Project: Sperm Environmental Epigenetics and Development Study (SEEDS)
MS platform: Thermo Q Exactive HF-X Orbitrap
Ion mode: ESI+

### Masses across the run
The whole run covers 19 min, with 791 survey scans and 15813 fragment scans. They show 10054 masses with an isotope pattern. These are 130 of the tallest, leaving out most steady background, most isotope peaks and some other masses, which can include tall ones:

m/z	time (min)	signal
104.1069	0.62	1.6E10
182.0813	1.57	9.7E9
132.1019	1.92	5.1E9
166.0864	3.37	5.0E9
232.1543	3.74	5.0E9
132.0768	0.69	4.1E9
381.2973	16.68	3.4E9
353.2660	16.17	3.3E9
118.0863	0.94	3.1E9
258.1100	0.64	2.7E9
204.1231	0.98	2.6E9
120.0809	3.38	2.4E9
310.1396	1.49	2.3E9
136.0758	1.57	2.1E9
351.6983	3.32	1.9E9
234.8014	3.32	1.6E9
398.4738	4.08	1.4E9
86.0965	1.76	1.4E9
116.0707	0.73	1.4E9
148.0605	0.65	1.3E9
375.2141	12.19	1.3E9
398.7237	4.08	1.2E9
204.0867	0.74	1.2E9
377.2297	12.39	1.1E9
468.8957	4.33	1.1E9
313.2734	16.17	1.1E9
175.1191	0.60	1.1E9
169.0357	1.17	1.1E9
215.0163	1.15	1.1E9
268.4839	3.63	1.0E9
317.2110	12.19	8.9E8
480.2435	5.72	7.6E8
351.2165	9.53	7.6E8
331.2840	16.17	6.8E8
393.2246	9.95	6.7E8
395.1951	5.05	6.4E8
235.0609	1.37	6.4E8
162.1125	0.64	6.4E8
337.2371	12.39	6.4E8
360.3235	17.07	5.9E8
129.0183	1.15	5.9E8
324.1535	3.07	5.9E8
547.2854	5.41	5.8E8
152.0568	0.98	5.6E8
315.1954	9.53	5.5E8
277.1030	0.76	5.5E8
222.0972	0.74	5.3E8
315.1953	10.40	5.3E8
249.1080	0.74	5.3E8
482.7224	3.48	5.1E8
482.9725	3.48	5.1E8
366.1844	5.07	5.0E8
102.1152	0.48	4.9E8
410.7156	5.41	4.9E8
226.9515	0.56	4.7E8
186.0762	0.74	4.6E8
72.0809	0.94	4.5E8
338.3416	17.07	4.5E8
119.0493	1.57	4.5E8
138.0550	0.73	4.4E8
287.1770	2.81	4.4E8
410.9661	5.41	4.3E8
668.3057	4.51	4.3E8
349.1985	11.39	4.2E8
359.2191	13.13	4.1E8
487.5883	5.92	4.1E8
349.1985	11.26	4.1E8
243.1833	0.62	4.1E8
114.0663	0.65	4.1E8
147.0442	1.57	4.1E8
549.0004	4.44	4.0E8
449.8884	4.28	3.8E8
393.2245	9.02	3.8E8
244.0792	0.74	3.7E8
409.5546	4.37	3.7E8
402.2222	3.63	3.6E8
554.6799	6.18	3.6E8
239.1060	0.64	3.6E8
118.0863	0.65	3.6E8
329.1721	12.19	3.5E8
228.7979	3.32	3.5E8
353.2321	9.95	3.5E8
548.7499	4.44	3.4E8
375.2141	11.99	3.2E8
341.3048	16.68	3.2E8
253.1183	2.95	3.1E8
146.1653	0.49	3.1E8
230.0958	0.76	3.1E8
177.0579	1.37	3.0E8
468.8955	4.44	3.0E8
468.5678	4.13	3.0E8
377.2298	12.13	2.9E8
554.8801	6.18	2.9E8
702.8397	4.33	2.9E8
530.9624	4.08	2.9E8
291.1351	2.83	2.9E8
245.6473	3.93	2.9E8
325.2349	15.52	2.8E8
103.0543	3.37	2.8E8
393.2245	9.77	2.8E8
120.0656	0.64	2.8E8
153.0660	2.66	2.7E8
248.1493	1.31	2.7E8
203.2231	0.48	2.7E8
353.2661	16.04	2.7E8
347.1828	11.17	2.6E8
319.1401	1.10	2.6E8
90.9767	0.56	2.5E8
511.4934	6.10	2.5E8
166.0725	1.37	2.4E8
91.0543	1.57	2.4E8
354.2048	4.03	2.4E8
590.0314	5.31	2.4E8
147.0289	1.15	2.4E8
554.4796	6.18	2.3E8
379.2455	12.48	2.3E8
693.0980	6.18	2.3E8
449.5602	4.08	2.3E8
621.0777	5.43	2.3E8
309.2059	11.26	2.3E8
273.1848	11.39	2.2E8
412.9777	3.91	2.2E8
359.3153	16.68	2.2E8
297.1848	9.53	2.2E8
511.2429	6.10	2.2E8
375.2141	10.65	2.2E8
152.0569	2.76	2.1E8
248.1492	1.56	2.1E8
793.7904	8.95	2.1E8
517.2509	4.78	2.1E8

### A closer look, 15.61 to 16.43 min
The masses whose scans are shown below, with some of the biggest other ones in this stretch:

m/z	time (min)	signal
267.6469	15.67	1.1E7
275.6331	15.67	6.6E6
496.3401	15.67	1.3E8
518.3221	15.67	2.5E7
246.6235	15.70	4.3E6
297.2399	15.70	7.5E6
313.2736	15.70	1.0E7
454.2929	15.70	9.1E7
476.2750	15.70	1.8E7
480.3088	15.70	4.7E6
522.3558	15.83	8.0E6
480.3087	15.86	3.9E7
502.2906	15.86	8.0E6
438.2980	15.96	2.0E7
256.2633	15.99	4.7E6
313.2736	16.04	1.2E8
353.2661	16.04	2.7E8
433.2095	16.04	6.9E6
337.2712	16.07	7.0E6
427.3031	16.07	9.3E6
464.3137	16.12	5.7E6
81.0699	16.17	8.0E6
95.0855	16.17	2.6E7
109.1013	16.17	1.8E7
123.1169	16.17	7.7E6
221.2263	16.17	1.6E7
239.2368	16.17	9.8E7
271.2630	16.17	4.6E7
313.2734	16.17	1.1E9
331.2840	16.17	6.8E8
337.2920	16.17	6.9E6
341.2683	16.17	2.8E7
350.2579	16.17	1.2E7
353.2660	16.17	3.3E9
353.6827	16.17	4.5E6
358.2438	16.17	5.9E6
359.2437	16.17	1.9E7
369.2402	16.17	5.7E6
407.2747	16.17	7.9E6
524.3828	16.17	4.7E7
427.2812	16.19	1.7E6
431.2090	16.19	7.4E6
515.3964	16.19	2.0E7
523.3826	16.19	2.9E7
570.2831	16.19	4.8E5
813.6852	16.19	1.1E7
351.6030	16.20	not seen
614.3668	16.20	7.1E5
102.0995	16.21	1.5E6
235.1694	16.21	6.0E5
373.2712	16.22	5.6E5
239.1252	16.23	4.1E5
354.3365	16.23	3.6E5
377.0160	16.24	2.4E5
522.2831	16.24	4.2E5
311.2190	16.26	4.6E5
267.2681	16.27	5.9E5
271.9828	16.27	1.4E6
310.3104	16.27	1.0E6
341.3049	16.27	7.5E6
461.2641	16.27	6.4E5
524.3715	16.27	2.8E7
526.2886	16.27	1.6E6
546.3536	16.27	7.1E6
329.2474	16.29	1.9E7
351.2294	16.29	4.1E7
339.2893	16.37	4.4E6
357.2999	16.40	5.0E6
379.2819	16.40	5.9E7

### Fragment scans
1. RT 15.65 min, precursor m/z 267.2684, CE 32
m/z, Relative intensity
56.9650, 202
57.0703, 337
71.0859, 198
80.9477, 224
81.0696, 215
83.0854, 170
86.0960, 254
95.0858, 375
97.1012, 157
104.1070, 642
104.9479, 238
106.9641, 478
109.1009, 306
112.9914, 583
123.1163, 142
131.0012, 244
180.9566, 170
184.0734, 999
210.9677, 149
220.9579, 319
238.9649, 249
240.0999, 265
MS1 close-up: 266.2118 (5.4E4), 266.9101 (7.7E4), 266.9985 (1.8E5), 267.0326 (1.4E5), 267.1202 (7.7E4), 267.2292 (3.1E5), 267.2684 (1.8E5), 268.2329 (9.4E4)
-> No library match. No formula scored well. Low-mass fragments fit 109.1009 C8H13+, 95.0858 C7H11+, 81.0696 C6H9+, 71.0859 C5H11+, 57.0703 C4H9+. The spectrum may be mixed.

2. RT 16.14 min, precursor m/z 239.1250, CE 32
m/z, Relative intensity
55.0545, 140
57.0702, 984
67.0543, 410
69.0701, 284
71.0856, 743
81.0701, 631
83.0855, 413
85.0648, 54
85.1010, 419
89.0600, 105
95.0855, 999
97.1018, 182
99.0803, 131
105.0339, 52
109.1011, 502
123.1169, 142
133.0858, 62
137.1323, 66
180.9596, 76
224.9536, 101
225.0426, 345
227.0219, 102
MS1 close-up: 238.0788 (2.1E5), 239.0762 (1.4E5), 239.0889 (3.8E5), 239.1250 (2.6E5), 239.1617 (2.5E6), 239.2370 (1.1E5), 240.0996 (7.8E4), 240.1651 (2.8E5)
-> Fragments: 95.0855 C7H11+, 71.0856 C5H11+, 57.0702 C4H9+. Tentative composition C11H20NaO4+. Estimated probability 0.54. The spectrum may be mixed.

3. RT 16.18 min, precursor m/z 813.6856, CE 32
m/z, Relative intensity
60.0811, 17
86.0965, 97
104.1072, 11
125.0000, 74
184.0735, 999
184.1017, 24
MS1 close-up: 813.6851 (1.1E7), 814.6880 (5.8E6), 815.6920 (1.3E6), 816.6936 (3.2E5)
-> Fragments: 184.0735 C5H15NO4P+, 125.0000 C2H6O4P+, 86.0965 C5H12N+. SM 42:2;O2, C47H93N2O6P, [M+H]+; sphingomyelin by its class-specific fragments. Sum composition; the individual chains are not resolved.

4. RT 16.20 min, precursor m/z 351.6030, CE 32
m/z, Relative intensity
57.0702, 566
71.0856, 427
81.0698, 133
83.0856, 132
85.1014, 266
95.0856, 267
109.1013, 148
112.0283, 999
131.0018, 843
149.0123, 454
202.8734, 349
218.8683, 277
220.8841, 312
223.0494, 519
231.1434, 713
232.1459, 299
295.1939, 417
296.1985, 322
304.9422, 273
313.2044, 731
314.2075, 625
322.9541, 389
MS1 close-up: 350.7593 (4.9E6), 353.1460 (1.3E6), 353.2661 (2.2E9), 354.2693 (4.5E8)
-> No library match. No formula scored well. Low-mass fragments fit 109.1013 C8H13+, 95.0856 C7H11+, 85.1014 C6H13+, 71.0856 C5H11+, 57.0702 C4H9+.

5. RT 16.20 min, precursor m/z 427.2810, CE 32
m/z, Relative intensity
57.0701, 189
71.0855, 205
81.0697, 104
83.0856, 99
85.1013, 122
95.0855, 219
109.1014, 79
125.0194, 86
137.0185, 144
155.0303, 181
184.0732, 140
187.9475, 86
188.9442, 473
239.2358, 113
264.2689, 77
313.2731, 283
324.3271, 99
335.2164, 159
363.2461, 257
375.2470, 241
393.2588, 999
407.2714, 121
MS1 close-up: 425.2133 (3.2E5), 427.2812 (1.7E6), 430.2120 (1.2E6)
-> Tentative composition C25H40NaO4+. This ion alone may not settle the call.

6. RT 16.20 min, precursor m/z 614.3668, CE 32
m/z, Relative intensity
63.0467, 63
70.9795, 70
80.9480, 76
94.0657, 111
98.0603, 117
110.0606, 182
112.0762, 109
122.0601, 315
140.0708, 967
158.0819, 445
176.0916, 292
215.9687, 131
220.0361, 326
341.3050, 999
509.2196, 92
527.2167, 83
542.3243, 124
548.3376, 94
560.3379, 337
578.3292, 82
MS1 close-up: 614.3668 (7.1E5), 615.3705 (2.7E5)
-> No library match. Formula candidates: C35H52NO8+ 0.09. Low-mass fragments fit 158.0819 C7H12NO3+, 140.0708 C7H10NO2+, 122.0601 C7H8NO+, 110.0606 C6H8NO+, 98.0603 C5H8NO+.

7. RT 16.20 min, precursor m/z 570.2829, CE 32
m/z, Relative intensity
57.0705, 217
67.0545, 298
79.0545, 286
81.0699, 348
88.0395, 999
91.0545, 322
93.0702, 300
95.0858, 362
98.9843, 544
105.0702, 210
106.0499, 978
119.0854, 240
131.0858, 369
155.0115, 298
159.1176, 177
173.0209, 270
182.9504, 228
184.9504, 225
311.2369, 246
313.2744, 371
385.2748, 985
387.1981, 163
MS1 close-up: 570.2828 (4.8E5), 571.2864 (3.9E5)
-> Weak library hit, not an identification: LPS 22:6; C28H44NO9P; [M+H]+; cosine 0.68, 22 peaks. No formula scored well. Low-mass fragments fit 131.0858 C10H11+, 106.0499 C3H8NO3+, 95.0858 C7H11+, 88.0395 C3H6NO2+, 81.0699 C6H9+.

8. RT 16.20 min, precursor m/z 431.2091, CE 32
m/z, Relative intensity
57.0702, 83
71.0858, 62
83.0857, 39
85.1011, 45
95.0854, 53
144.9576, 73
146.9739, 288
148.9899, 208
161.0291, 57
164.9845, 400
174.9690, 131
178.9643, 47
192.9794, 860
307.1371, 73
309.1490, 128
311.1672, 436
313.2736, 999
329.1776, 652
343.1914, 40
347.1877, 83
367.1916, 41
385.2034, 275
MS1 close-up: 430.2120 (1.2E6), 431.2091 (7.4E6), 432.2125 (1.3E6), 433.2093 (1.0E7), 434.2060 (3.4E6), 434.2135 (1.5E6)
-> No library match. No formula scored well. Mass differences fit CH2O2 to 385.2034. Low-mass fragments fit 95.0854 C7H11+, 71.0858 C5H11+, 57.0702 C4H9+.

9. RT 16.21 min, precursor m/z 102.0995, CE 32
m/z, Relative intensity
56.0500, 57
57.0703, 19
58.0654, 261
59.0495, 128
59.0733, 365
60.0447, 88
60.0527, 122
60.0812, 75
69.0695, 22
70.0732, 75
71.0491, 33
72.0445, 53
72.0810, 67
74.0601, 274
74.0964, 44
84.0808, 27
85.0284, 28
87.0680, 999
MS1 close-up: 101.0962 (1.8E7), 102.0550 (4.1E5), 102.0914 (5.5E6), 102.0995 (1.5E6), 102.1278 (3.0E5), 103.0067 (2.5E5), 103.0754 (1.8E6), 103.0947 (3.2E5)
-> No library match. No formula scored well. The spectrum may be mixed.

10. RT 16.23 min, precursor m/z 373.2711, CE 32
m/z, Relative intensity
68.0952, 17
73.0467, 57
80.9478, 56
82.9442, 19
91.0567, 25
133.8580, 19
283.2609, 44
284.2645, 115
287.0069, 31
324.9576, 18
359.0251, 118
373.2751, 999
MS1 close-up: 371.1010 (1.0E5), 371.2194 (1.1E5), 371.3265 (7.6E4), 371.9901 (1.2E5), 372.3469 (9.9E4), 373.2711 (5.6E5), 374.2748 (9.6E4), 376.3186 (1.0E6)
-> Reads as siloxane background ion. Estimated probability 0.95.

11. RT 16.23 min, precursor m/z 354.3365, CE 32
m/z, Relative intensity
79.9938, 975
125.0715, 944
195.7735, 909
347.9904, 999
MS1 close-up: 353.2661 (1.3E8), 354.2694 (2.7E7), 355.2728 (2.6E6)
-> Tentative composition C22H44NO2+. This ion alone may not settle the call. The spectrum may be mixed.

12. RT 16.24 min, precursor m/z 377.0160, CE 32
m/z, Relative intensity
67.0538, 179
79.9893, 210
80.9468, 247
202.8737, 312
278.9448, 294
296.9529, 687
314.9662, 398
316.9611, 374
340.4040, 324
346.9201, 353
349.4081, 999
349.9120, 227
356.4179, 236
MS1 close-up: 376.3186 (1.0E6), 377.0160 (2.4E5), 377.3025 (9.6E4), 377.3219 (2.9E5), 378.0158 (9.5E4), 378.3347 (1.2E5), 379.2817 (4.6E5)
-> Reads as inorganic or metal-containing ion. Estimated probability 0.80. The spectrum may be mixed.

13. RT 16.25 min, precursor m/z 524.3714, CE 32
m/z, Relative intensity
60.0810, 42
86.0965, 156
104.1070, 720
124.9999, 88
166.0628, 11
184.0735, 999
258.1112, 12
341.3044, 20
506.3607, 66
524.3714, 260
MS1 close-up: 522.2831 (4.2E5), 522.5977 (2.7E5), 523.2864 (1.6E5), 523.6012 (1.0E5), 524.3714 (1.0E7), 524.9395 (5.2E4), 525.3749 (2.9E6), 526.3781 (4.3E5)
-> Assigned product ions: 184.0735 C5H15NO4P+, 104.1070 C5H14NO+. LPC 18:0, C26H54NO7P, [M+H]+; lysophosphatidylcholine by its class-specific fragments. The spectrum gives chain length, not branching or attachment site.

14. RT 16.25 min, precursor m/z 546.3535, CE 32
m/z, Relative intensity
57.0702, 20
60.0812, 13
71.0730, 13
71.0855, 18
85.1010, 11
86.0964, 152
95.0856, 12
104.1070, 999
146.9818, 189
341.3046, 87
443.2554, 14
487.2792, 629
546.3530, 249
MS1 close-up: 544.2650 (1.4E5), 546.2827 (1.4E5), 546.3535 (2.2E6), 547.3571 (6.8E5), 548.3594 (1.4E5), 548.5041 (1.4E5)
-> Appears at about the same time as scan 13, and the two masses fit one molecule, C26H54NO7P, as [M+H]+ there and [M+Na]+ here. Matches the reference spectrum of LPC 18:0: C26H54NO7P, ion [M+Na]+. The spectrum gives chain length, not branching or attachment site.

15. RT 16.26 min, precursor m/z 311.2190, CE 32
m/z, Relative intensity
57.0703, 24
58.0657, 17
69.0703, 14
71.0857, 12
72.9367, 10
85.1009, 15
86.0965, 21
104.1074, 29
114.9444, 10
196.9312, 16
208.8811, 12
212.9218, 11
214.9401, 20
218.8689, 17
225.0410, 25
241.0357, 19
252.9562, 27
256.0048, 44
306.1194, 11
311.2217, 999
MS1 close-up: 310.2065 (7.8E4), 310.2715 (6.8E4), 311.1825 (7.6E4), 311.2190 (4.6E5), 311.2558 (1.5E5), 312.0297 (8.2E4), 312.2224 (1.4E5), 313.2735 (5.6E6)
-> Reads as siloxane background ion. A better scan would help confirm this. Estimated probability 0.93.

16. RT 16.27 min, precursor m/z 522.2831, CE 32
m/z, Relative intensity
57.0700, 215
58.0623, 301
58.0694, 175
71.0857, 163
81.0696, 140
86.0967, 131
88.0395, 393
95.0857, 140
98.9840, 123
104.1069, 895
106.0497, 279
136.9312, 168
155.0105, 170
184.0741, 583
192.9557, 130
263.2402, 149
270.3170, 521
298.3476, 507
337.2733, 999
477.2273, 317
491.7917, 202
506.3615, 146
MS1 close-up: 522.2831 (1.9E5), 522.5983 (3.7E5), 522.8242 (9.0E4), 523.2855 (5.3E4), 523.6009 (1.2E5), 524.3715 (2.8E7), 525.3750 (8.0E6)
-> Assigned ions: 337.2733 C21H37O3+, 104.1069 C5H14NO+. A weak lead: LPS 18:2, C24H44NO9P, [M+H]+. Estimated probability 0.68. The spectrum may be mixed.

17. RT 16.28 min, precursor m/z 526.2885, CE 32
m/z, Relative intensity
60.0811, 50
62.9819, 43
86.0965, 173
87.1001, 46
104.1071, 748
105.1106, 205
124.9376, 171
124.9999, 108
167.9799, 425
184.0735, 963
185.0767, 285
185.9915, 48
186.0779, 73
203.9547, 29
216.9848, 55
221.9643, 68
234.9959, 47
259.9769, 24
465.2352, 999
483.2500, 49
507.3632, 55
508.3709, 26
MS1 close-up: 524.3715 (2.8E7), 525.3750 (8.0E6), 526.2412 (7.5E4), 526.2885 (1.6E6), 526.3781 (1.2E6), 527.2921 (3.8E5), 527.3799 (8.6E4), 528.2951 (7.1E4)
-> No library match. No formula scored well. Low-mass fragments fit 104.1071 C5H14NO+, 86.0965 C5H12N+. Often a marker: 104.1071 (choline); isomers are possible.

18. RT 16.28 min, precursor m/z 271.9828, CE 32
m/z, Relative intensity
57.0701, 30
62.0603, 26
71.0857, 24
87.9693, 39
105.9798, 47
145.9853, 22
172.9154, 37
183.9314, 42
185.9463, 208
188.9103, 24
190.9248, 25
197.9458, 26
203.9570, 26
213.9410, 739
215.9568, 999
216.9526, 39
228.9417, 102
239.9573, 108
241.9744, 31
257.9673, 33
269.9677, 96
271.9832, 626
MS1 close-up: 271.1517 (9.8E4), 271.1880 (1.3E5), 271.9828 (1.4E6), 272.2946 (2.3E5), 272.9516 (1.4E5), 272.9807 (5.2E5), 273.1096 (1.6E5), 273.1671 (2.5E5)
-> Reads as inorganic or metal-containing ion. Estimated probability 0.80.

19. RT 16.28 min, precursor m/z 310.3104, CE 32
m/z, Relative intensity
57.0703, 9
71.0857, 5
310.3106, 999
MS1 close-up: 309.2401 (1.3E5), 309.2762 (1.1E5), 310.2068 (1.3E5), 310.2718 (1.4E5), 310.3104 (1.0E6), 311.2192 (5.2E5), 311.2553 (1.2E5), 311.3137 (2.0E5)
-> Peaks explained: 71.0857 C5H11+, 57.0703 C4H9+. The ion is C20H40NO+. Estimated probability 0.99.

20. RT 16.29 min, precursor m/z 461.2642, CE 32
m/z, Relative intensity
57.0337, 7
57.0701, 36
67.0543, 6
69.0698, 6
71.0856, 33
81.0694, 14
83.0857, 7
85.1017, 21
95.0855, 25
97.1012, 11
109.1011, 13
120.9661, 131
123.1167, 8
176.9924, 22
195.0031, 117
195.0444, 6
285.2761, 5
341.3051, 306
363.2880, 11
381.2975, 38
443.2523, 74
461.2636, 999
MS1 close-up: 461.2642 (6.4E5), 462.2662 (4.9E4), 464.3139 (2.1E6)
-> Fragment formulas: 443.2523 C21H41NaO6P+, 381.2975 C21H42NaO4+, 195.0031 C3H9NaO6P+. The ion is C21H43NaO7P+.

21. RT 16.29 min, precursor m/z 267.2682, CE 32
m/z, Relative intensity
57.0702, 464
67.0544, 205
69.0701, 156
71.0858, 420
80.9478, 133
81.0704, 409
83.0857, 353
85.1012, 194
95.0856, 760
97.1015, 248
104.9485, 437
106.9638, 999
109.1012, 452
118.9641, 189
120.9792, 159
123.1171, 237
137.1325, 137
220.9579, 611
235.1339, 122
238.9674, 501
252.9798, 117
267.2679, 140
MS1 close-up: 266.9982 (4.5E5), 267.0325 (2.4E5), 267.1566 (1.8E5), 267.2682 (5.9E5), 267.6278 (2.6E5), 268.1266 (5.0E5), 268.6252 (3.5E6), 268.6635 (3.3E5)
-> Peaks explained: 109.1012 C8H13+, 95.0856 C7H11+, 57.0702 C4H9+. Tentative composition C18H35O+. Estimated probability 0.52. The spectrum may be mixed.

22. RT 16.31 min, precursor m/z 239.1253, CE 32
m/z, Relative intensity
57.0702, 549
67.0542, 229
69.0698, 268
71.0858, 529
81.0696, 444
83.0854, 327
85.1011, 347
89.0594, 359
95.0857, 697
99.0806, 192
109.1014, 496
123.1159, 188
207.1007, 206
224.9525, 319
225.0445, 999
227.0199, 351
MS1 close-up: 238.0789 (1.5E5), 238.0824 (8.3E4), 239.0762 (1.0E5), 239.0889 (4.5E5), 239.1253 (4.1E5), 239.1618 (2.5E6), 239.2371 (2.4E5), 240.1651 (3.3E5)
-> Assigned ions: 109.1014 C8H13+, 95.0857 C7H11+, 89.0594 C4H9O2+, 81.0696 C6H9+, 71.0858 C5H11+, 57.0702 C4H9+. Tentative composition C11H20NaO4+. Estimated probability 0.54. The spectrum may be mixed.

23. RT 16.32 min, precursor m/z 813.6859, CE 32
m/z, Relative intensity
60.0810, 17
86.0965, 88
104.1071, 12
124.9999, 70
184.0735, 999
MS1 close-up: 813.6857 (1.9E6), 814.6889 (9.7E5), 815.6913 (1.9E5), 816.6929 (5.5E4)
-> Fragment formulas: 184.0735 C5H15NO4P+, 124.9999 C2H6O4P+, 86.0965 C5H12N+. SM 42:2;O2, C47H93N2O6P, [M+H]+; sphingomyelin by its class-specific fragments.

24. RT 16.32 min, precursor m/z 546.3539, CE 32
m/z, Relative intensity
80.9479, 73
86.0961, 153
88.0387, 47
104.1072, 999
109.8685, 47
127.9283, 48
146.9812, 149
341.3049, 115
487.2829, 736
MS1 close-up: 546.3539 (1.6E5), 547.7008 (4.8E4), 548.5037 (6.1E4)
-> Appears at about the same time as scan 13, and together they fit one molecule, C26H54NO7P, as [M+H]+ there and [M+Na]+ here. Marker ions: 104.1072 choline. [M+Na]+ of LPC 18:0, C26H54NO7P; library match, given at the level the spectrum supports. Branching and the place of the chain on the backbone are not determined.

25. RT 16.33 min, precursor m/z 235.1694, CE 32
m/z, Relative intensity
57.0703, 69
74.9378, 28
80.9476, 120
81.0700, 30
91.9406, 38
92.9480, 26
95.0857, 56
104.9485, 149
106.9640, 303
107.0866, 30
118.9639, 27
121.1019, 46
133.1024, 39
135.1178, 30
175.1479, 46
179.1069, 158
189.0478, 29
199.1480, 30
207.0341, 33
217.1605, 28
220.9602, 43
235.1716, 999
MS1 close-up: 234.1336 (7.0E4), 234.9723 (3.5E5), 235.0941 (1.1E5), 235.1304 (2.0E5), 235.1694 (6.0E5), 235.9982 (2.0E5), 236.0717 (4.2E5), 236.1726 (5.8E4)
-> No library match. No formula scored well. Mass differences fit C4H8 to 179.1069. Low-mass fragments fit 121.1019 C9H13+, 95.0857 C7H11+, 81.0700 C6H9+, 57.0703 C4H9+. The spectrum may be mixed.

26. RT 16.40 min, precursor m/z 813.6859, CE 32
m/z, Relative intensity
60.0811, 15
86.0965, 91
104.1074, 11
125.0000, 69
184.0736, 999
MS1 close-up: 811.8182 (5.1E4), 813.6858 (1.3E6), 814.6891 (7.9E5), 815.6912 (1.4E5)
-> Fragment formulas: 184.0736 C5H15NO4P+, 125.0000 C2H6O4P+, 86.0965 C5H12N+. sphingomyelin; SM 42:2;O2; C47H93N2O6P; [M+H]+.

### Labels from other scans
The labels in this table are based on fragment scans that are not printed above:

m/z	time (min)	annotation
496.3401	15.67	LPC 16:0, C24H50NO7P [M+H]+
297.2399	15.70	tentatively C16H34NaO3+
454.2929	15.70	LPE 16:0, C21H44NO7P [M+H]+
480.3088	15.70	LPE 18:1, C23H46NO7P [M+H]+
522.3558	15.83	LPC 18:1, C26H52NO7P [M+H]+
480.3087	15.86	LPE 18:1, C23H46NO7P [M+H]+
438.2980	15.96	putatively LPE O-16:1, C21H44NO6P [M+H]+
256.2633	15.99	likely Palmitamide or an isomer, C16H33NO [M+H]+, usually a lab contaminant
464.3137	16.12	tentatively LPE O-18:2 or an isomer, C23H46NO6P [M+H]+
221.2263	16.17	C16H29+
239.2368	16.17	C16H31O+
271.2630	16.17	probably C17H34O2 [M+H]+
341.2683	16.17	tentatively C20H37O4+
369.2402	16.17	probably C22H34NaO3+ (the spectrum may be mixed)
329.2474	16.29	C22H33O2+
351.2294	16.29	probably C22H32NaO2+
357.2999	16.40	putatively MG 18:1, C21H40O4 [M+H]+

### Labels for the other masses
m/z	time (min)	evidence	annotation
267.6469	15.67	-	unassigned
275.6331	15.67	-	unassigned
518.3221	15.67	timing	probably [M+Na]+ of the molecule that gives 496.3401 (LPC 16:0)
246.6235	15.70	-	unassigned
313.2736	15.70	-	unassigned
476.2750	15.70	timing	probably [M+Na]+ of the molecule that gives 454.2929 (LPE 16:0)
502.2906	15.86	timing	probably [M+Na]+ of the molecule that gives 480.3087 (LPE 18:1)
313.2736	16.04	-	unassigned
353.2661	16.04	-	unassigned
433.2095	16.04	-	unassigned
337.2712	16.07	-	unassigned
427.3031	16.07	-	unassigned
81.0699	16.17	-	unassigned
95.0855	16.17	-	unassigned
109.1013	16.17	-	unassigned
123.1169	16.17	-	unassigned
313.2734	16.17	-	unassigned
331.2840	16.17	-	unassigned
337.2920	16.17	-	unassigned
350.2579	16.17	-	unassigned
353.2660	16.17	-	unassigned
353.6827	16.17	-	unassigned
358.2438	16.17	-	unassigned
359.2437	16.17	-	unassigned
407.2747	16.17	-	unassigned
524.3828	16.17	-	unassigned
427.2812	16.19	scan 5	tentatively C25H40NaO4+
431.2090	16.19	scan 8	unassigned
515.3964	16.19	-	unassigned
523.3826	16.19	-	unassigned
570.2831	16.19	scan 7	unassigned
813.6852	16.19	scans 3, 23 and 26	SM 42:2;O2, C47H93N2O6P [M+H]+
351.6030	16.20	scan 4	unassigned
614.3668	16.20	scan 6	unassigned
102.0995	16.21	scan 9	unassigned
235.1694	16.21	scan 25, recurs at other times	unassigned (perhaps background, or a peak's tail)
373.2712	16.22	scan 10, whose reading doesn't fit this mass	unassigned
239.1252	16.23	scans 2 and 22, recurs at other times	tentatively C11H20NaO4+ (the spectrum may be mixed) (perhaps background, or a peak's tail)
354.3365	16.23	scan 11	tentatively C22H44NO2+ (the spectrum may be mixed)
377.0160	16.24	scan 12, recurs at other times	probably an inorganic or metal-containing ion (perhaps background, or a peak's tail)
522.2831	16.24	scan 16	tentatively LPS 18:2, C24H44NO9P [M+H]+ (the spectrum may be mixed)
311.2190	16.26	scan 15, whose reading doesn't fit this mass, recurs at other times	unassigned (perhaps background, or a peak's tail)
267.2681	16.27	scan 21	tentatively C18H35O+ (the spectrum may be mixed)
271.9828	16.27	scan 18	probably an inorganic or metal-containing ion
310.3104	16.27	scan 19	C20H40NO+
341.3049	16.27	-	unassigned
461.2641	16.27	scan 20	probably C21H43NaO7P+
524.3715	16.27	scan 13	LPC 18:0, C26H54NO7P [M+H]+
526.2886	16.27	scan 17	unassigned
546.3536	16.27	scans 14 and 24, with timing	probably [M+Na]+ of the molecule that gives 524.3715 (LPC 18:0)
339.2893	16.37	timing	probably [M+H-H2O]+ of the molecule that gives 357.2999 (putatively MG 18:1)
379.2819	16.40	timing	probably [M+Na]+ of the molecule that gives 357.2999 (putatively MG 18:1)

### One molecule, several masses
- At 15.67 min, 2 masses probably come from one molecule, LPC 16:0 (C24H50NO7P): 496.3401 [M+H]+ and 518.3221 [M+Na]+.
- At 15.70 min, 2 masses probably come from one molecule, LPE 16:0 (C21H44NO7P): 454.2929 [M+H]+ and 476.2750 [M+Na]+.
- At 15.86 min, 2 masses probably come from one molecule, LPE 18:1 (C23H46NO7P): 480.3087 [M+H]+ and 502.2906 [M+Na]+.
- At 16.27 min, 2 masses probably come from one molecule, LPC 18:0 (C26H54NO7P): 524.3715 [M+H]+ and 546.3536 [M+Na]+.
- At 16.40 min, 3 masses probably come from one molecule, putatively MG 18:1 (C21H40O4): 357.2999 [M+H]+, 379.2819 [M+Na]+ and 339.2893 [M+H-H2O]+.